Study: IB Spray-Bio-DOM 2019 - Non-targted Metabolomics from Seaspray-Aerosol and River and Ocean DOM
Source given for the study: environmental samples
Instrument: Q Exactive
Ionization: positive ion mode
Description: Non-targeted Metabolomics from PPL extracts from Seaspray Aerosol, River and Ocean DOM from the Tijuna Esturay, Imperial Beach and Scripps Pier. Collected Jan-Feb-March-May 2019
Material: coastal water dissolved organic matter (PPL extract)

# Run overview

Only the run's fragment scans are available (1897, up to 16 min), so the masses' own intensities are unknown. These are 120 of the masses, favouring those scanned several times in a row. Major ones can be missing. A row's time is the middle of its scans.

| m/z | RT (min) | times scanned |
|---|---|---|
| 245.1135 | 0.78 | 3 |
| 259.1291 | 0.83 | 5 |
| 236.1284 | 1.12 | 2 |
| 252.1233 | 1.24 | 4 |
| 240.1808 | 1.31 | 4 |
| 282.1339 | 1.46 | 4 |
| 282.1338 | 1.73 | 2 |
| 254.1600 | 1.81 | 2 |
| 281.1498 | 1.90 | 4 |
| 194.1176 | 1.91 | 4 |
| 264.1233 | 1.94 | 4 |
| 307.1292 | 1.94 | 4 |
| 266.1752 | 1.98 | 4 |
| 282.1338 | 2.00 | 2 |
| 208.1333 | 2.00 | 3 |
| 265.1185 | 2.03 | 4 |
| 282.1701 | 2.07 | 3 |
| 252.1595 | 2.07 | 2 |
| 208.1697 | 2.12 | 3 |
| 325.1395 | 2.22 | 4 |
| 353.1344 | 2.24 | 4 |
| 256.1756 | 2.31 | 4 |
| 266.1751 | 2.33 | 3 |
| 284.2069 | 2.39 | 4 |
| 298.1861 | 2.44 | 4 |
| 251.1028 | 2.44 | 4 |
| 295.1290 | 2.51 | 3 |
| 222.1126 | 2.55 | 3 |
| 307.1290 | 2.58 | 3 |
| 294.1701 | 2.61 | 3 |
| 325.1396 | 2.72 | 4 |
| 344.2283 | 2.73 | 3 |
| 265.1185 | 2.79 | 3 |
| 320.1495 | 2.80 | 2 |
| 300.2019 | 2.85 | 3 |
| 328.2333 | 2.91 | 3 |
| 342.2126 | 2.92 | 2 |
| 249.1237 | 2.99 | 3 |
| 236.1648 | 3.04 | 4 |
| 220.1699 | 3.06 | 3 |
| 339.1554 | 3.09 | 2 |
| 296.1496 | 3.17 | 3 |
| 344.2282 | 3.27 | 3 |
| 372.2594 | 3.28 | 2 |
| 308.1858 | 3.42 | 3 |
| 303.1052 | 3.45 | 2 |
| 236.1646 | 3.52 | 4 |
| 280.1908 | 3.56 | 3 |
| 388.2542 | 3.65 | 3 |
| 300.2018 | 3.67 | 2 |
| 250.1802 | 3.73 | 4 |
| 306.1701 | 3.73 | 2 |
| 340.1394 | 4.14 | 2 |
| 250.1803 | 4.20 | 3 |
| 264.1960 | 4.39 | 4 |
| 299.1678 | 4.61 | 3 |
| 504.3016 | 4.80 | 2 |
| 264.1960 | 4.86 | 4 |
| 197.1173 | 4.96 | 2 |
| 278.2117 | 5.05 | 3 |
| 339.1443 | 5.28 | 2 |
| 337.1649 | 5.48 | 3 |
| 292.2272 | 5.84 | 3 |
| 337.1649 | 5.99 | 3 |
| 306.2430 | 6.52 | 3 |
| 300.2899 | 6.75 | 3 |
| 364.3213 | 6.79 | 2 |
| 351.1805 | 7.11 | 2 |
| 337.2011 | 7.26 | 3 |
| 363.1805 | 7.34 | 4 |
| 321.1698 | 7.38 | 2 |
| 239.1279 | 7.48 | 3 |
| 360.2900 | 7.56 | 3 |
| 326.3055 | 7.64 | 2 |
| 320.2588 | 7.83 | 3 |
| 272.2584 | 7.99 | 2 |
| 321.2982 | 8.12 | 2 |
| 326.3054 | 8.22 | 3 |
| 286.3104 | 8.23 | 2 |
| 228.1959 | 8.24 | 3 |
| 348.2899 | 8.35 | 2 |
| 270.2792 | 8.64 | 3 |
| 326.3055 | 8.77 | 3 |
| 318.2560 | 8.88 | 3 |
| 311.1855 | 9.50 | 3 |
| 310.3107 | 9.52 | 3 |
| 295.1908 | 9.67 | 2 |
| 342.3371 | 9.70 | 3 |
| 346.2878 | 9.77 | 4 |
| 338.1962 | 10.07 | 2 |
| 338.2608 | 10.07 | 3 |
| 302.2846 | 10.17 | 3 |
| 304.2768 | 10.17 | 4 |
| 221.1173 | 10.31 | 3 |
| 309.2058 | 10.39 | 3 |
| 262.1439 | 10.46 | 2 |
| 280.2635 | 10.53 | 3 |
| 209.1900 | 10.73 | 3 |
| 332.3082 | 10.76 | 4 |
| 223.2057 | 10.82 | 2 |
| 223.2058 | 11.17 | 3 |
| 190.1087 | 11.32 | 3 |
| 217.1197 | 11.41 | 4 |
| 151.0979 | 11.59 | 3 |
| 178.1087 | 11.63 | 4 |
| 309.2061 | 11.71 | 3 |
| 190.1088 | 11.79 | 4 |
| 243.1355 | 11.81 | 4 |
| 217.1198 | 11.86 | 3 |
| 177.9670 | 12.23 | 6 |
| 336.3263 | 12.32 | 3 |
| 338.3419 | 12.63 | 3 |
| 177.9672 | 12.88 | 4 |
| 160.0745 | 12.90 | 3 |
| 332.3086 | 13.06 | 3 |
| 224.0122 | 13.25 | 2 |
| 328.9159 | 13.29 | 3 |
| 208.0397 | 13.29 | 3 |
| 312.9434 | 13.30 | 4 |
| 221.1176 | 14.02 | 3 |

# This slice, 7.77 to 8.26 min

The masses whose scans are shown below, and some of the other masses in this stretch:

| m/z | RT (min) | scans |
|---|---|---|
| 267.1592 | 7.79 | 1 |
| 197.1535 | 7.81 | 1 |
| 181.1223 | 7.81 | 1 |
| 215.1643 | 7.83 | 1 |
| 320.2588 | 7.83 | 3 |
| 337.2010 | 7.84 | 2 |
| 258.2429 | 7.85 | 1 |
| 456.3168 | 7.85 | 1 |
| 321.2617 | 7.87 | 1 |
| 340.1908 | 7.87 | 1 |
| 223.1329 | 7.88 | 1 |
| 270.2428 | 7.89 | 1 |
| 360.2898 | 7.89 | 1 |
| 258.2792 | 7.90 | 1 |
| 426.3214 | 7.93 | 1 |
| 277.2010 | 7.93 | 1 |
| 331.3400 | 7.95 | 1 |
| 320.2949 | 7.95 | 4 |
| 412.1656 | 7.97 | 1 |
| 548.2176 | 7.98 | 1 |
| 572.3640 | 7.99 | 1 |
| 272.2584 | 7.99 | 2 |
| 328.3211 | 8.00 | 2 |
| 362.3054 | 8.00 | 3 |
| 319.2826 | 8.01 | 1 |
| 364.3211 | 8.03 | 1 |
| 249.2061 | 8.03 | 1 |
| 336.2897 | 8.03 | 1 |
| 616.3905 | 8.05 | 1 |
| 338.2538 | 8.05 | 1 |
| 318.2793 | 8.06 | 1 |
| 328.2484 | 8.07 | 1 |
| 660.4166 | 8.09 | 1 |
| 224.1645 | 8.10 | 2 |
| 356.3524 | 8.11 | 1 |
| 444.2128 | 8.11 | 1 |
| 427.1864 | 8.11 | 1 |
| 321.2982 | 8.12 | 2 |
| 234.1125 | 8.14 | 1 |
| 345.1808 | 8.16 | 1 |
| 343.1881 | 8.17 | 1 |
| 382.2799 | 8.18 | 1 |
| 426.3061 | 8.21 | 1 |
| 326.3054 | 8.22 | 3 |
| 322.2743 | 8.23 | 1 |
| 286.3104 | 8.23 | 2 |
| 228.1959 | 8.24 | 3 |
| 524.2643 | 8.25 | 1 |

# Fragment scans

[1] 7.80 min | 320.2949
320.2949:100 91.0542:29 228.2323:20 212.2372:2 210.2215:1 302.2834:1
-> The ion is C21H38NO+. (p = 1.00). Class: Benzene and substituted derivatives.
Peak assignments: m/z 320.2949 C21H38NO+ precursor; m/z 228.2323 C14H30NO+ (loss of C7H8); m/z 212.2372 C14H30N+; m/z 91.0542 C7H7+
Possible structures for C21H38NO [M]+ (probability): benzyl-(2-hydroxydodecyl)-dimethylazanium, CCCCCCCCCCC(O)C[N+](C)(C)Cc1ccccc1, p=0.18; benzyl-(12-hydroxydodecyl)-dimethylazanium, C[N+](C)(CCCCCCCCCCCCO)Cc1ccccc1, p=0.12; benzyl-(11-hydroxydodecyl)-dimethylazanium, CC(O)CCCCCCCCCC[N+](C)(C)Cc1ccccc1, p=0.05; not listed, p=0.65

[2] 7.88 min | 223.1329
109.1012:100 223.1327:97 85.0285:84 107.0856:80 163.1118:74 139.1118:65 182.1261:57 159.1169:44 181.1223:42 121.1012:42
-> The ion is C13H19O3+. (p = 1.00).
Peak assignments: m/z 223.1327 C13H19O3+ precursor; m/z 181.1223 C11H17O2+ (loss of C2H2O); m/z 163.1118 C11H15O+ (loss of C2H4O2); m/z 159.1169 C12H15+ (loss of CH2O2 + H2O); m/z 139.1118 C9H15O+ (loss of C4H4O2); m/z 121.1012 C9H13+; m/z 109.1012 C8H13+; m/z 107.0856 C8H11+; m/z 85.0285 C4H5O2+

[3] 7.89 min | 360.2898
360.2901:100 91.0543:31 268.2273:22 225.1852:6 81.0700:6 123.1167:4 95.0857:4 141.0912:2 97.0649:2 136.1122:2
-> C23H38NO2+; most likely C23H38NO2 as [M]+. No structure assigned. (p = 0.76). Class: Benzene and substituted derivatives.
Peak assignments: m/z 360.2901 C23H38NO2+ precursor; m/z 268.2273 C16H30NO2+ (loss of C7H8); m/z 225.1852 C14H25O2+; m/z 141.0912 C8H13O2+; m/z 136.1122 C9H14N+; m/z 123.1167 C9H15+; m/z 97.0649 C6H9O+; m/z 95.0857 C7H11+; m/z 91.0543 C7H7+; m/z 81.0700 C6H9+

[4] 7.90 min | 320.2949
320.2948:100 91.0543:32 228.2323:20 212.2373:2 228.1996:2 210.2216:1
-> C21H38NO+; most likely C21H38NO as [M]+. No structure assigned. (p = 0.92). Class: Benzene and substituted derivatives.
Peak assignments: m/z 320.2948 C21H38NO+ precursor; m/z 228.2323 C14H30NO+ (loss of C7H8); m/z 212.2373 C14H30N+; m/z 91.0543 C7H7+

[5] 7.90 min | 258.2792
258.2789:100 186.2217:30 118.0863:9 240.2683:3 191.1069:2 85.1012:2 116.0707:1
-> The ion is C16H36NO+. (p = 0.98).
Peak assignments: m/z 258.2789 C16H36NO+ precursor; m/z 240.2683 C16H34N+ (loss of H2O); m/z 186.2217 C12H28N+ (loss of C4H8O); m/z 85.1012 C6H13+

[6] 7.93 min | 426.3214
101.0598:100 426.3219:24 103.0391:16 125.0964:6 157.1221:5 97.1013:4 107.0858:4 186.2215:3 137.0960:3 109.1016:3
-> The ion is C24H44NO5+. (p = 0.95).
Peak assignments: m/z 426.3219 C24H44NO5+ precursor; m/z 157.1221 C9H17O2+; m/z 125.0964 C8H13O+; m/z 103.0391 C4H7O3+; m/z 101.0598 C5H9O2+; m/z 97.1013 C7H13+

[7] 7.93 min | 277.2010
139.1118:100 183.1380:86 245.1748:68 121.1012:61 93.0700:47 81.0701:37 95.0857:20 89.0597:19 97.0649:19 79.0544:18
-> C14H29O5+; most likely C14H28O5 as [M+H]+. No structure assigned. (p = 0.99). Class: Fatty Acyls.
Peak assignments: m/z 245.1748 C13H25O4+ (loss of CH4O); m/z 183.1380 C11H19O2+; m/z 139.1118 C9H15O+; m/z 121.1012 C9H13+; m/z 97.0649 C6H9O+; m/z 95.0857 C7H11+; m/z 93.0700 C7H9+; m/z 89.0597 C4H9O2+; m/z 81.0701 C6H9+; m/z 79.0544 C6H7+

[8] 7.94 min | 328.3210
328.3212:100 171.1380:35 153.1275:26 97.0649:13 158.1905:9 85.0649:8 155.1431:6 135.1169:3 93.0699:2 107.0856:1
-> Best ion formula, uncertain: C20H42NO2+. (p = 0.88).
Peak assignments: m/z 328.3212 C20H42NO2+ precursor; m/z 171.1380 C10H19O2+; m/z 158.1905 C10H24N+; m/z 155.1431 C10H19O+; m/z 153.1275 C10H17O+; m/z 135.1169 C10H15+; m/z 107.0856 C8H11+; m/z 97.0649 C6H9O+; m/z 93.0699 C7H9+; m/z 85.0649 C5H9O+

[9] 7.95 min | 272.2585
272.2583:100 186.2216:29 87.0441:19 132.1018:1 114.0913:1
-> Likely 3-carboxypropyl-decyl-dimethylazanium, CCCCCCCCCC[N+](C)(C)CCCC(=O)O or a close isomer (C16H34NO2, [M]+). (p = 0.76). Class: Fatty Acyls.
Peak assignments: m/z 272.2583 C16H34NO2+ precursor; m/z 186.2216 C12H28N+ (loss of C4H6O2); m/z 87.0441 C4H7O2+

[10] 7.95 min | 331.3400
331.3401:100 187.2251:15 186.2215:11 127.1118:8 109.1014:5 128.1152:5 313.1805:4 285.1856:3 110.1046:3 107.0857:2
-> Low-mass fragments fit 127.1118 C8H15O+, 109.1014 C8H13+, 107.0857 C8H11+.

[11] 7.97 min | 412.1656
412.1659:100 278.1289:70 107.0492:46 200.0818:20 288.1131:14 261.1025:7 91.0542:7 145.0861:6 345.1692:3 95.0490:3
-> Tentative: Coelenteramide (C25H21N3O3, [M+H]+), OC(Cc1ccc(O)cc1)=Nc1ncc(-c2ccc(O)cc2)nc1Cc1ccccc1, or a close isomer.
Peak assignments: m/z 412.1659 C25H22N3O3+ precursor; m/z 288.1131 C18H14N3O+; m/z 278.1289 C17H16N3O+; m/z 261.1025 C17H13N2O+; m/z 200.0818 C11H10N3O+; m/z 107.0492 C7H7O+; m/z 91.0542 C7H7+

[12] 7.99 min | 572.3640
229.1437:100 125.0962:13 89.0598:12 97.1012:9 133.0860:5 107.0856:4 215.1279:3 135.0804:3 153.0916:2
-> C26H54NO12+; most likely C26H50O12 as [M+NH4]+. No structure assigned. (p = 0.98).
Peak assignments: m/z 229.1437 C12H21O4+; m/z 133.0860 C6H13O3+; m/z 125.0962 C8H13O+; m/z 107.0856 C8H11+; m/z 97.1012 C7H13+; m/z 89.0598 C4H9O2+
Possible structures for C26H50O12 [M+NH4]+ (probability): O=C(CCCCCCCCC(=O)OCCOCCOCCOCCO)OCCOCCOCCOCCO, p=0.10; O=C(O)CCCCCCCCC(=O)OCCOCCOCCOCCOCCOCCOCCOCCO (in silico), p=0.08; COC(=O)CCCCCCCC(=O)OCCOCCOCCOCCOCCOCCOCCOCCO (in silico), p=0.06; not listed, p=0.76

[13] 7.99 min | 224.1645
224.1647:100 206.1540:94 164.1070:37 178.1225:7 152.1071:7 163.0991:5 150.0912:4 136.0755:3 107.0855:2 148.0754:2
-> C13H22NO2+; most likely C13H21NO2 as [M+H]+. No structure assigned. (p = 0.86).
Peak assignments: m/z 224.1647 C13H22NO2+ precursor; m/z 206.1540 C13H20NO+ (loss of H2O); m/z 178.1225 C11H16NO+ (loss of C2H6O); m/z 164.1070 C10H14NO+ (loss of C3H8O); m/z 152.1071 C9H14NO+ (loss of C4H8O); m/z 150.0912 C9H12NO+ (loss of C4H10O)

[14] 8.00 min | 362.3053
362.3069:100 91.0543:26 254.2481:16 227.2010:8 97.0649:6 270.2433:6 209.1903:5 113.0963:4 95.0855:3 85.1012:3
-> The ion is C23H40NO2+. (p = 1.00).
Peak assignments: m/z 362.3069 C23H40NO2+ precursor; m/z 270.2433 C16H32NO2+ (loss of C7H8); m/z 254.2481 C16H32NO+; m/z 227.2010 C14H27O2+; m/z 209.1903 C14H25O+; m/z 113.0963 C7H13O+; m/z 97.0649 C6H9O+; m/z 95.0855 C7H11+; m/z 91.0543 C7H7+; m/z 85.1012 C6H13+

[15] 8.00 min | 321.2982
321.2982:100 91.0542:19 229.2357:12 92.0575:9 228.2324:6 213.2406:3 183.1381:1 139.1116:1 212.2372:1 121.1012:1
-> Best ion formula, uncertain: C21H38NO+. What was isolated is the M+1 isotope of that ion. (p = 0.69)

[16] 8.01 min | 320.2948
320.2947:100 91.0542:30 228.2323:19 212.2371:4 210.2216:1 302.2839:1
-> The ion is C21H38NO+. (p = 1.00). Class: Benzene and substituted derivatives.
Peak assignments: m/z 320.2947 C21H38NO+ precursor; m/z 228.2323 C14H30NO+ (loss of C7H8); m/z 212.2371 C14H30N+; m/z 210.2216 C14H28N+; m/z 91.0542 C7H7+
Possible structures for C21H38NO [M]+ (probability): benzyl-(2-hydroxydodecyl)-dimethylazanium, CCCCCCCCCCC(O)C[N+](C)(C)Cc1ccccc1, p=0.18; benzyl-(12-hydroxydodecyl)-dimethylazanium, C[N+](C)(CCCCCCCCCCCCO)Cc1ccccc1, p=0.12; benzyl-(11-hydroxydodecyl)-dimethylazanium, CC(O)CCCCCCCCCC[N+](C)(C)Cc1ccccc1, p=0.05; not listed, p=0.65

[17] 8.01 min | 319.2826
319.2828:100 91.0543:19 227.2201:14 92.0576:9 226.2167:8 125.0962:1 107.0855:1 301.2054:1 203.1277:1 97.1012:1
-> C21H36NO+; most likely C21H36NO as [M]+. No structure assigned. (p = 0.81) Class: Benzene and substituted derivatives. What was isolated is the M+1 isotope of that ion.

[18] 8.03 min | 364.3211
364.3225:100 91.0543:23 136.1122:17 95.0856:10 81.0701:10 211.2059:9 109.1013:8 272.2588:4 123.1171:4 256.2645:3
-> Best ion formula, uncertain: C23H42NO2+. (p = 0.84).
Peak assignments: m/z 364.3225 C23H42NO2+ precursor; m/z 272.2588 C16H34NO2+ (loss of C7H8); m/z 256.2645 C16H34NO+; m/z 211.2059 C14H27O+; m/z 136.1122 C9H14N+; m/z 123.1171 C9H15+; m/z 109.1013 C8H13+; m/z 95.0856 C7H11+; m/z 91.0543 C7H7+; m/z 81.0701 C6H9+

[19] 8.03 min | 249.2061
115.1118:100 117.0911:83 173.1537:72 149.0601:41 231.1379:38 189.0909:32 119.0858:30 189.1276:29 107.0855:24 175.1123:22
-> C13H29O4+; most likely C13H28O4 as [M+H]+. No structure assigned. (p = 0.97). Class: Organooxygen compounds.
Peak assignments: m/z 173.1537 C10H21O2+ (loss of C3H8O2); m/z 119.0858 C9H11+; m/z 117.0911 C6H13O2+; m/z 115.1118 C7H15O+; m/z 107.0855 C8H11+

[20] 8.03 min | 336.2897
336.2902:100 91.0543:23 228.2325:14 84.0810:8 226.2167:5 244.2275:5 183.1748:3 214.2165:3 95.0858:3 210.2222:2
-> The ion is C21H38NO2+. (p = 1.00). Class: Benzene and substituted derivatives.
Peak assignments: m/z 336.2902 C21H38NO2+ precursor; m/z 244.2275 C14H30NO2+ (loss of C7H8); m/z 228.2325 C14H30NO+; m/z 226.2167 C14H28NO+; m/z 214.2165 C13H28NO+; m/z 210.2222 C14H28N+; m/z 183.1748 C12H23O+; m/z 95.0858 C7H11+; m/z 91.0543 C7H7+; m/z 84.0810 C5H10N+

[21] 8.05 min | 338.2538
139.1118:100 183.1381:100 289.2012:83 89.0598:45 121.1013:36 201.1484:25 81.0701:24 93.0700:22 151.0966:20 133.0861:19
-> C16H36NO6+; most likely C16H32O6 as [M+NH4]+. No structure assigned. (p = 1.00).
Peak assignments: m/z 289.2012 C15H29O5+; m/z 183.1381 C11H19O2+; m/z 151.0966 C6H15O4+; m/z 139.1118 C9H15O+; m/z 133.0861 C6H13O3+; m/z 121.1013 C9H13+; m/z 93.0700 C7H9+; m/z 89.0598 C4H9O2+; m/z 81.0701 C6H9+

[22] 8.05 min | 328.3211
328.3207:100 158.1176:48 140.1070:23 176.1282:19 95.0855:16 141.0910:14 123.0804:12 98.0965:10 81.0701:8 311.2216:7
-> C20H42NO2+; most likely C20H42NO2 as [M]+. No structure assigned. (p = 0.76).
Peak assignments: m/z 328.3207 C20H42NO2+ precursor; m/z 158.1176 C8H16NO2+; m/z 141.0910 C8H13O2+; m/z 140.1070 C8H14NO+; m/z 123.0804 C8H11O+; m/z 98.0965 C6H12N+; m/z 95.0855 C7H11+; m/z 81.0701 C6H9+
Possible structures for C20H42NO2 [M]+ (probability): CCCCCCCC[N+](C)(C)CCCCCCCCCC(=O)O (in silico), p=0.17; not listed, p=0.83

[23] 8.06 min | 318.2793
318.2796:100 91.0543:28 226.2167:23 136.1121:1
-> C21H36NO+; most likely C21H36NO as [M]+. No structure assigned. (p = 0.92). Class: Benzene and substituted derivatives.
Peak assignments: m/z 318.2796 C21H36NO+ precursor; m/z 226.2167 C14H28NO+ (loss of C7H8); m/z 91.0543 C7H7+
Possible structures for C21H36NO [M]+ (probability): CC(=O)CCCCCCCCCC[N+](C)(C)Cc1ccccc1 (in silico), p=0.23; not listed, p=0.77

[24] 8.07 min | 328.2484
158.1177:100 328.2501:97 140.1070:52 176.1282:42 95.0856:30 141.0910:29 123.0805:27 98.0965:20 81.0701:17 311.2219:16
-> The ion is C18H34NO4+. (p = 1.00).
Peak assignments: m/z 328.2501 C18H34NO4+ precursor; m/z 311.2219 C18H31O4+ (loss of NH3); m/z 176.1282 C8H18NO3+; m/z 158.1177 C8H16NO2+; m/z 141.0910 C8H13O2+; m/z 140.1070 C8H14NO+; m/z 123.0805 C8H11O+; m/z 98.0965 C6H12N+; m/z 95.0856 C7H11+; m/z 81.0701 C6H9+

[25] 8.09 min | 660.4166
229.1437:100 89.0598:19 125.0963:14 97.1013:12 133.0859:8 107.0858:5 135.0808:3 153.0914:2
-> C30H62NO14+; most likely C30H58O14 as [M+NH4]+. No structure assigned. (p = 0.99).
Peak assignments: m/z 229.1437 C12H21O4+; m/z 133.0859 C6H13O3+; m/z 125.0963 C8H13O+; m/z 107.0858 C8H11+; m/z 97.1013 C7H13+; m/z 89.0598 C4H9O2+
Possible structures for C30H58O14 [M+NH4]+ (probability): COC(=O)CCCCCCCC(=O)OCCOCCOCCOCCOCCOCCOCCOCCOCCOCCO (in silico), p=0.07; O=C(O)CCCCCCCCC(=O)OCCOCCOCCOCCOCCOCCOCCOCCOCCOCCO (in silico), p=0.06; not listed, p=0.87

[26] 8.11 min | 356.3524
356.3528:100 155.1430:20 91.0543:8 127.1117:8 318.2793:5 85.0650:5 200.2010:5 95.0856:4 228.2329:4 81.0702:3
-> Best ion formula, uncertain: C22H46NO2+. (p = 0.86).
Peak assignments: m/z 356.3528 C22H46NO2+ precursor; m/z 228.2329 C14H30NO+; m/z 200.2010 C12H26NO+; m/z 155.1430 C10H19O+; m/z 127.1117 C8H15O+; m/z 95.0856 C7H11+; m/z 91.0543 C7H7+; m/z 85.0650 C5H9O+; m/z 81.0702 C6H9+

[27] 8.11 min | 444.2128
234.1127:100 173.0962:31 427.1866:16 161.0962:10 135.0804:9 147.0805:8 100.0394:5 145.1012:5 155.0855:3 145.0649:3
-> The ion is C23H30N3O6+. (p = 1.00).
Peak assignments: m/z 427.1866 C23H27N2O6+ (loss of NH3); m/z 234.1127 C13H16NO3+; m/z 173.0962 C12H13O+; m/z 161.0962 C11H13O+; m/z 147.0805 C10H11O+; m/z 145.1012 C11H13+; m/z 135.0804 C9H11O+; m/z 100.0394 C4H6NO2+

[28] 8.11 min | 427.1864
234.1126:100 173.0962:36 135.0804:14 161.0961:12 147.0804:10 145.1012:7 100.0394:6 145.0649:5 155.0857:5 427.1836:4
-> [M+H]+ of C23H26N2O6; best candidate, uncertain: CC(C)(c1ccc(OCC2CNC(=O)O2)cc1)c1ccc(OCC2CNC(=O)O2)cc1. (p = 0.55).
Peak assignments: m/z 427.1836 C23H27N2O6+ precursor; m/z 234.1126 C13H16NO3+; m/z 173.0962 C12H13O+; m/z 161.0961 C11H13O+; m/z 155.0857 C12H11+; m/z 147.0804 C10H11O+; m/z 145.1012 C11H13+; m/z 145.0649 C10H9O+; m/z 135.0804 C9H11O+; m/z 100.0394 C4H6NO2+
Possible structures for C23H26N2O6 [M+H]+ (probability): CC(C)(c1ccc(OCC2CNC(=O)O2)cc1)c1ccc(OCC2CNC(=O)O2)cc1, p=0.55; not listed, p=0.45

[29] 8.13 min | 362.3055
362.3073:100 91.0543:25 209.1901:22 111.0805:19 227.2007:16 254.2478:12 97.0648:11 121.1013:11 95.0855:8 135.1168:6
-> The ion is C23H40NO2+. (p = 1.00). Class: Benzene and substituted derivatives.
Peak assignments: m/z 362.3073 C23H40NO2+ precursor; m/z 254.2478 C16H32NO+; m/z 227.2007 C14H27O2+; m/z 209.1901 C14H25O+; m/z 135.1168 C10H15+; m/z 121.1013 C9H13+; m/z 111.0805 C7H11O+; m/z 97.0648 C6H9O+; m/z 95.0855 C7H11+; m/z 91.0543 C7H7+

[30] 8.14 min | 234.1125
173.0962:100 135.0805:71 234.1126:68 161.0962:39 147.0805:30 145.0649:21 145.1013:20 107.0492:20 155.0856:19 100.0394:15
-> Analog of Metaxalone (Cc1cc(C)cc(OCC2CNC(=O)O2)c1); mass difference +12.0000, +C. (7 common, 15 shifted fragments) Ion C13H16NO3+, neutral C13H15NO3. The link is tentative.
Peak assignments: m/z 234.1126 C13H16NO3+ precursor; m/z 173.0962 C12H13O+ (loss of CH3NO2); m/z 161.0962 C11H13O+ (loss of C2H3NO2); m/z 155.0856 C12H11+ (loss of CH5NO3); m/z 147.0805 C10H11O+ (loss of C3H5NO2); m/z 145.1013 C11H13+ (loss of C2H3NO3); m/z 145.0649 C10H9O+ (loss of C3H7NO2); m/z 135.0805 C9H11O+ (loss of C4H5NO2); m/z 107.0492 C7H7O+; m/z 100.0394 C4H6NO2+

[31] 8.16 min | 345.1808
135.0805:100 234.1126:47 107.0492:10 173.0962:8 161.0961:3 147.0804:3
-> The ion is C19H25N2O4+. (p = 0.97).
Peak assignments: m/z 234.1126 C13H16NO3+; m/z 173.0962 C12H13O+; m/z 135.0805 C9H11O+; m/z 107.0492 C7H7O+

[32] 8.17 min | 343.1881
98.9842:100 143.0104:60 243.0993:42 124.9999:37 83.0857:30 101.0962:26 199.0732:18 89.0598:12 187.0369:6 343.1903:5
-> [M+H]+ of C14H31O7P; best candidate, uncertain: bis(2-butoxyethyl) 2-hydroxyethyl phosphate, CCCCOCCOP(=O)(OCCO)OCCOCCCC. (p = 0.63). Class: Organic phosphoric acids and derivatives.
Peak assignments: m/z 343.1903 C14H32O7P+ precursor; m/z 243.0993 C8H20O6P+; m/z 199.0732 C6H16O5P+; m/z 187.0369 C4H12O6P+; m/z 143.0104 C2H8O5P+; m/z 124.9999 C2H6O4P+; m/z 101.0962 C6H13O+; m/z 98.9842 H4O4P+; m/z 89.0598 C4H9O2+; m/z 83.0857 C6H11+
Possible structures for C14H31O7P [M+H]+ (probability): bis(2-butoxyethyl) 2-hydroxyethyl phosphate, CCCCOCCOP(=O)(OCCO)OCCOCCCC, p=0.63; CCCCOCCOCCOP(=O)(O)OCCOCCCC (in silico), p=0.05; not listed, p=0.32

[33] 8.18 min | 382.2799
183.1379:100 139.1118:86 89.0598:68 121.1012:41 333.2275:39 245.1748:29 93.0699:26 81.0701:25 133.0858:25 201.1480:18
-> C18H40NO7+; most likely C18H36O7 as [M+NH4]+. No structure assigned. (p = 0.99). Class: Fatty Acyls.
Peak assignments: m/z 333.2275 C17H33O6+; m/z 201.1480 C11H21O3+; m/z 183.1379 C11H19O2+; m/z 139.1118 C9H15O+; m/z 133.0858 C6H13O3+; m/z 121.1012 C9H13+; m/z 93.0699 C7H9+; m/z 89.0598 C4H9O2+; m/z 81.0701 C6H9+

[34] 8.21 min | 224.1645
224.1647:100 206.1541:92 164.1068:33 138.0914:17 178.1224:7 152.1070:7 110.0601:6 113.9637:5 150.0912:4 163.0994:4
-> The ion is C13H22NO2+. (p = 1.00).
Peak assignments: m/z 224.1647 C13H22NO2+ precursor; m/z 206.1541 C13H20NO+ (loss of H2O); m/z 178.1224 C11H16NO+ (loss of C2H6O); m/z 164.1068 C10H14NO+ (loss of C3H8O); m/z 152.1070 C9H14NO+ (loss of C4H8O); m/z 150.0912 C9H12NO+ (loss of C4H10O); m/z 138.0914 C8H12NO+ (loss of C5H10O); m/z 110.0601 C6H8NO+

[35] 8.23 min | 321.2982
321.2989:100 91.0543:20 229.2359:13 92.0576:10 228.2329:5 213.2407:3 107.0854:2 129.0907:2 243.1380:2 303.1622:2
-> Low-mass fragments fit 107.0854 C8H11+, 91.0543 C7H7+.

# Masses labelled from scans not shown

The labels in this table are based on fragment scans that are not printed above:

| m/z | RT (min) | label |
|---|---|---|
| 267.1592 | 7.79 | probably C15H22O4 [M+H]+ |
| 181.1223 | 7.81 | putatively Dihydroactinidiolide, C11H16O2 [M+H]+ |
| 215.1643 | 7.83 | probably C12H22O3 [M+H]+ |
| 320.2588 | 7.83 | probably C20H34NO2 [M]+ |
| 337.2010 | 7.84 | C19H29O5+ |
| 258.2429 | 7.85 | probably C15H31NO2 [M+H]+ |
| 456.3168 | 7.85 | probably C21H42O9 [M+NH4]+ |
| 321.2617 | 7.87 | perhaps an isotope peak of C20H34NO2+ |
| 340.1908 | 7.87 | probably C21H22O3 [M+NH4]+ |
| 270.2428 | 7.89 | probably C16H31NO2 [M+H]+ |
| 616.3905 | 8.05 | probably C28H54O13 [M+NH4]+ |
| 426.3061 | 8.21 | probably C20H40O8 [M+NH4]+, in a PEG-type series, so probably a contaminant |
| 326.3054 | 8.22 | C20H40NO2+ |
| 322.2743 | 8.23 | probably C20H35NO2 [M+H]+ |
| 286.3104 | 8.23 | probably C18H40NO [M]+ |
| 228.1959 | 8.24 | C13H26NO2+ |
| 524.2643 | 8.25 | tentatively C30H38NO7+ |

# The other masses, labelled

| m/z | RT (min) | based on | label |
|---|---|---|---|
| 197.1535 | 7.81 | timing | probably [M+H-H2O]+ of the molecule that gives 215.1643 (C12H22O3) |
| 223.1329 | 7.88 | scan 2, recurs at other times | C13H19O3+ (perhaps background, or a peak's tail) |
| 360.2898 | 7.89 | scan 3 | probably C23H38NO2 [M]+ |
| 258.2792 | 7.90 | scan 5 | C16H36NO+ |
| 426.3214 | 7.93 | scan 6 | C24H44NO5+ |
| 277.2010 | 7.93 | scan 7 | probably C14H28O5 [M+H]+ |
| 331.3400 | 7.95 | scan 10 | unknown |
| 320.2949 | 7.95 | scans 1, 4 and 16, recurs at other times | probably C21H38NO [M]+ (perhaps background, or a peak's tail) |
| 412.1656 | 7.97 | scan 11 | tentatively Coelenteramide or an isomer, C25H21N3O3 [M+H]+ |
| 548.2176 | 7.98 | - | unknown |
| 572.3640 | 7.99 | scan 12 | probably C26H50O12 [M+NH4]+ |
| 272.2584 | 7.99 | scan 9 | likely 3-carboxypropyl-decyl-dimethylazanium or an isomer, C16H34NO2 [M]+, usually a lab contaminant |
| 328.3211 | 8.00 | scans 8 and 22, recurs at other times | probably C20H42NO2 [M]+ (perhaps background, or a peak's tail) |
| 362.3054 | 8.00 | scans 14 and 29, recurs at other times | C23H40NO2+ (perhaps background, or a peak's tail) |
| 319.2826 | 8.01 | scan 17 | perhaps an isotope peak of C21H36NO+ |
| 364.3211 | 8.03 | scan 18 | tentatively C23H42NO2+ |
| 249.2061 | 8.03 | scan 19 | probably C13H28O4 [M+H]+ |
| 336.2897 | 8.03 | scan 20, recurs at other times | C21H38NO2+ (perhaps background, or a peak's tail) |
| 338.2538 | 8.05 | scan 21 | probably C16H32O6 [M+NH4]+, in a PEG-type series, so probably a contaminant |
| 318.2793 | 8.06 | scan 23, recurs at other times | probably C21H36NO [M]+ (perhaps background, or a peak's tail) |
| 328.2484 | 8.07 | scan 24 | C18H34NO4+ |
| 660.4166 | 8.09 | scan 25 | probably C30H58O14 [M+NH4]+ |
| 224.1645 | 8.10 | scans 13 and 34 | probably C13H21NO2 [M+H]+ |
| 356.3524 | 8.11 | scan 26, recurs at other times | tentatively C22H46NO2+ (perhaps background, or a peak's tail) |
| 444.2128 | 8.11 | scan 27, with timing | probably [M+NH4]+ of the molecule that gives 427.1864 (C23H26N2O6), usually a lab contaminant |
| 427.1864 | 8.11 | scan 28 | tentatively CC(C)(c1ccc(OCC2CNC(=O)O2)cc1)c1ccc(OCC2CNC(=O)O2)cc1, C23H26N2O6 [M+H]+, usually a lab contaminant |
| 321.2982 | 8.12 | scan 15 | perhaps an isotope peak of C21H38NO+ |
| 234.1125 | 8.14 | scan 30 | C13H16NO3+ |
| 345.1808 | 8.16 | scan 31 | C19H25N2O4+ |
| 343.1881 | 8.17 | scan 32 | tentatively bis(2-butoxyethyl) 2-hydroxyethyl phosphate, C14H31O7P [M+H]+, usually a lab contaminant |
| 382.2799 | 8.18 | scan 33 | probably C18H36O7 [M+NH4]+, in a PEG-type series, so probably a contaminant |

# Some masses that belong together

- At 7.83 min, 2 masses probably come from one molecule, C12H22O3: 215.1643 [M+H]+ and 197.1535 [M+H-H2O]+.
- At 8.11 min, 2 masses probably come from one molecule, tentatively CC(C)(c1ccc(OCC2CNC(=O)O2)cc1)c1ccc(OCC2CNC(=O)O2)cc1 (C23H26N2O6), usually a lab contaminant: 427.1864 [M+H]+ and 444.2128 [M+NH4]+.